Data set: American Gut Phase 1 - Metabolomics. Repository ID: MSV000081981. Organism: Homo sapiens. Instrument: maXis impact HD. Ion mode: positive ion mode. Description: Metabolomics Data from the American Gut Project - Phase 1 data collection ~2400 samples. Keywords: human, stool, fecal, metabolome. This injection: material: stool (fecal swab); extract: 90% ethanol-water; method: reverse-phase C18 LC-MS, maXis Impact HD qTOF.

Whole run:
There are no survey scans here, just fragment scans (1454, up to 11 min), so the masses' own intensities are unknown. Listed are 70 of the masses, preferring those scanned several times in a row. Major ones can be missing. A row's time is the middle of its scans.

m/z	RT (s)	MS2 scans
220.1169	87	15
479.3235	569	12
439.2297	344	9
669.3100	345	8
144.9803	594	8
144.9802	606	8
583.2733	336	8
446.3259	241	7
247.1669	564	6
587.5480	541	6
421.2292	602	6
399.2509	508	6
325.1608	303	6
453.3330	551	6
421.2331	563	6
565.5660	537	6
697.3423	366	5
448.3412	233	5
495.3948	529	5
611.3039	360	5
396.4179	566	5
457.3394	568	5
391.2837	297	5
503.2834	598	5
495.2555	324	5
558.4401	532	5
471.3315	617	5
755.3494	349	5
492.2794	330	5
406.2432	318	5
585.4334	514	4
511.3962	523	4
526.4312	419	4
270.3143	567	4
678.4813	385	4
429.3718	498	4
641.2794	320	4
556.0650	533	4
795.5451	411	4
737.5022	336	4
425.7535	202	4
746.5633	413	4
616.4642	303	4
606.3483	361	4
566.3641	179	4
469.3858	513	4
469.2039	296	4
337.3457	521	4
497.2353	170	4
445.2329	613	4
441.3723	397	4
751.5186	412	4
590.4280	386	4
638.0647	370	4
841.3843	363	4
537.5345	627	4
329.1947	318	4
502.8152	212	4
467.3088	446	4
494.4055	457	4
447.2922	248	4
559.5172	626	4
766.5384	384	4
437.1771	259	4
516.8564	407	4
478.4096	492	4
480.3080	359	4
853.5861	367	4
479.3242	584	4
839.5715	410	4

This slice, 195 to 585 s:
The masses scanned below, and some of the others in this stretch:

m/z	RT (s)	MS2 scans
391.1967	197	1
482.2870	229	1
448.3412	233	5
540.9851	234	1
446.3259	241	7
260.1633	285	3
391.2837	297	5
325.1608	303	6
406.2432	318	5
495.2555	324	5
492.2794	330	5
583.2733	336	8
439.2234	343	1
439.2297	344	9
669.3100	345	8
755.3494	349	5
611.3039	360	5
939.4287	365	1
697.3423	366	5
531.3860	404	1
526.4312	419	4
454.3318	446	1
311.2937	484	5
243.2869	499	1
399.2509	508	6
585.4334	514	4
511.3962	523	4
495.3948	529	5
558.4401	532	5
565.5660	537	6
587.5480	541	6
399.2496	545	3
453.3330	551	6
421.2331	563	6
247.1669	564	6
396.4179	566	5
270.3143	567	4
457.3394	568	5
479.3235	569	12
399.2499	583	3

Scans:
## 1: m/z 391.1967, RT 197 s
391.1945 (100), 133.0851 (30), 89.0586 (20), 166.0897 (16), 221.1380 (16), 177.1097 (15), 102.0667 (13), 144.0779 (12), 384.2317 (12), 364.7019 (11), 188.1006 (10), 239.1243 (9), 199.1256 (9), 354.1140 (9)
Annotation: Best ion formula, uncertain: C18H31O9+. Another ion of the same compound would help confirm this.

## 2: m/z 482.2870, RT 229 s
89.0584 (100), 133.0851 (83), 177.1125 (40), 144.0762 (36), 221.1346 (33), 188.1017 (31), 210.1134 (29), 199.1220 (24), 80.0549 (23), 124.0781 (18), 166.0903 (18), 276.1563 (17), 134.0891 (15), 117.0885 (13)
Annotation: Low-mass fragments fit 144.0762 C5H10N3O2+.

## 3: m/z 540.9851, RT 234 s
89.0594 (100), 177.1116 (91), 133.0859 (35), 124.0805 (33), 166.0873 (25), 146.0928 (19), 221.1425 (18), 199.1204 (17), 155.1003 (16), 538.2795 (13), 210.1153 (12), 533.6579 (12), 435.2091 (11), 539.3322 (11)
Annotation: Low-mass fragments fit 133.0859 C6H13O3+, 89.0594 C4H9O2+. Possible markers: 133.0859 (polyethylene glycol unit), 89.0594 (polyethylene glycol unit).

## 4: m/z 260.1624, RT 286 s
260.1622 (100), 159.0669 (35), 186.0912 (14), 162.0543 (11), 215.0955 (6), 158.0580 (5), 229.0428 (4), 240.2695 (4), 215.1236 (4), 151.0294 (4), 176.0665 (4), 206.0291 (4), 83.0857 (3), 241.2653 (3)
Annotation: Low-mass fragments fit 83.0857 C6H11+.

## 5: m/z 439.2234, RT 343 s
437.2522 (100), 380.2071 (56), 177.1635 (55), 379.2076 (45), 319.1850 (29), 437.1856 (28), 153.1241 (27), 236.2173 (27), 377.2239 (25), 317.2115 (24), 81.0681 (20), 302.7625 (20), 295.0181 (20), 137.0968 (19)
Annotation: Low-mass fragments fit 137.0968 C9H13O+.

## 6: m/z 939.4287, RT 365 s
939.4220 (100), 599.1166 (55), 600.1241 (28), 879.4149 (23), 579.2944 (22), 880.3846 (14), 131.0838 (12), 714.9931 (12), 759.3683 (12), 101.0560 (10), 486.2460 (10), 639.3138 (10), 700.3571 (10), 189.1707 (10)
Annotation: No confident match or formula.

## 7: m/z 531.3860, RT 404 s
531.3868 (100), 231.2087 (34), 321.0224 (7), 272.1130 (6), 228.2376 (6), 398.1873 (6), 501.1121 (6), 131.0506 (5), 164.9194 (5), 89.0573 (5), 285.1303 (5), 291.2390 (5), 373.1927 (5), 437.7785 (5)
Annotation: Best ion formula, uncertain: C27H56NaO8+. Another ion of the same compound would help confirm this.

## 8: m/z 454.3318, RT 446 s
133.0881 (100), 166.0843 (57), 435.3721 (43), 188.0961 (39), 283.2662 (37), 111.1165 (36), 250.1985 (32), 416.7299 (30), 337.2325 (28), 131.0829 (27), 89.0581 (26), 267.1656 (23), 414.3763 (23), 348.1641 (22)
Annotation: Best ion formula, uncertain: C29H44NO3+. Some main peaks are unassigned, so the spectrum may be mixed.

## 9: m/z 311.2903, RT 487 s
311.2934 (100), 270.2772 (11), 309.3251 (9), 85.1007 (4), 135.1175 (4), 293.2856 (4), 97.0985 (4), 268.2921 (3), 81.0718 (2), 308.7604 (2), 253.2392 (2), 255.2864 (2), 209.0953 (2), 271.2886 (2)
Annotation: Low-mass fragments fit 85.1007 C6H13+.

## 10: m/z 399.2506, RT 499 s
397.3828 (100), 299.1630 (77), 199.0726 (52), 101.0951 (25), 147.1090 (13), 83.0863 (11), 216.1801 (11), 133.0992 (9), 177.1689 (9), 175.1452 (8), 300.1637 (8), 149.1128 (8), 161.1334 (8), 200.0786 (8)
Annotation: Best ion formula, uncertain: C18H40O7P+. (p = 0.86). Likely class: Organic phosphoric acids and derivatives.
Peaks:
299.1630 C12H28O6P+
199.0726 C6H16O5P+
101.0951 C6H13O+
83.0863 C6H11+

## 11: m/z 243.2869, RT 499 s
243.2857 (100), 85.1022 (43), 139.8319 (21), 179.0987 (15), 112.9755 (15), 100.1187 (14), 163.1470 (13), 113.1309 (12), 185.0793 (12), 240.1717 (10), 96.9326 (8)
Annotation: Best ion formula, uncertain: C16H36N+. What was isolated is the M+1 isotope of that ion.

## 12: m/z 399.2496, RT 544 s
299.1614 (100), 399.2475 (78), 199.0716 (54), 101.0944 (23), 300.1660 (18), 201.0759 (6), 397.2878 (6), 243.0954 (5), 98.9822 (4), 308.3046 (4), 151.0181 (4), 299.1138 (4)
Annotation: [M+H]+ of C18H39O7P; best candidate, uncertain: Tri(butoxyethyl)phosphate, CCCCOCCOP(=O)(OCCOCCCC)OCCOCCCC. (p = 0.54). Likely class: Organic phosphoric acids and derivatives. A better scan would help confirm this.
Peaks:
399.2475 C18H40O7P+ precursor
299.1614 C12H28O6P+
199.0716 C6H16O5P+
Chance of each structure for C18H39O7P [M+H]+:
0.62 Tri(butoxyethyl)phosphate, CCCCOCCOP(=O)(OCCOCCCC)OCCOCCCC
0.10 tris[1-(2-methylpropoxy)ethyl] phosphate, CC(C)COC(C)OP(=O)(OC(C)OCC(C)C)OC(C)OCC(C)C
0.28 none of these

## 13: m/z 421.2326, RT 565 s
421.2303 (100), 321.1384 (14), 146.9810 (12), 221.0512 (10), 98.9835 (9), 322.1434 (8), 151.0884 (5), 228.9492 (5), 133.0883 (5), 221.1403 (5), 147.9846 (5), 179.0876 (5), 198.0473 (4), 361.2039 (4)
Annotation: The ion is C18H39NaO7P+.

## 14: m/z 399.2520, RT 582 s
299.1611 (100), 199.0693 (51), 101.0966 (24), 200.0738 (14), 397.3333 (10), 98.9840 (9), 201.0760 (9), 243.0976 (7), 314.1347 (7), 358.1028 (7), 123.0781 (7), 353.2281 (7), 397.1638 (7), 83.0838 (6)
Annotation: Low-mass fragments fit 101.0966 C6H13O+.

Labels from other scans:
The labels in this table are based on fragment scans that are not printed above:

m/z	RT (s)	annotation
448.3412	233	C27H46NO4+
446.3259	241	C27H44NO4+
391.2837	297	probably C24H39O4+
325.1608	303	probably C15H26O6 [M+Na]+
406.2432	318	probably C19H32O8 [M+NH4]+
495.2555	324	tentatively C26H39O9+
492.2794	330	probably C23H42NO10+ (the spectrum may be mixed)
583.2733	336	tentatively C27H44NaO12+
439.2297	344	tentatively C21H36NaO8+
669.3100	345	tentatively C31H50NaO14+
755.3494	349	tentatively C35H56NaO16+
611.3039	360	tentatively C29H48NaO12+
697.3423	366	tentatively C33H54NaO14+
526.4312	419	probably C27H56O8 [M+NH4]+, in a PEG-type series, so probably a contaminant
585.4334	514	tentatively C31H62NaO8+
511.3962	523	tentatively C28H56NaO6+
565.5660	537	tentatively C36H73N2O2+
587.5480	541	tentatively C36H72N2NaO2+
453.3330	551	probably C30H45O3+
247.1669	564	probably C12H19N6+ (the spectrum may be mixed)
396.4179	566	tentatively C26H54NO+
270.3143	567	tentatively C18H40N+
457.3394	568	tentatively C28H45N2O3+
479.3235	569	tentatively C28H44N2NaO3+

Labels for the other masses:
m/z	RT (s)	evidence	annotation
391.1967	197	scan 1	tentatively C18H31O9+
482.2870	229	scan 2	not assigned
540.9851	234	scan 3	not assigned
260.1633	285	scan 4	not assigned
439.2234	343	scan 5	not assigned
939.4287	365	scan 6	not assigned
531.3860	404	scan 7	tentatively C27H56NaO8+
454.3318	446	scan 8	tentatively C29H44NO3+ (the spectrum may be mixed)
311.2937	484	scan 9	not assigned
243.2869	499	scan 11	perhaps an isotope peak of C16H36N+
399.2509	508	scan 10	tentatively C18H40O7P+
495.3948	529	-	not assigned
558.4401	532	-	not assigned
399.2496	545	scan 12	tentatively Tri(butoxyethyl)phosphate, C18H39O7P [M+H]+, usually a lab contaminant
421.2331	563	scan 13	probably C18H39NaO7P+
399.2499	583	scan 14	not assigned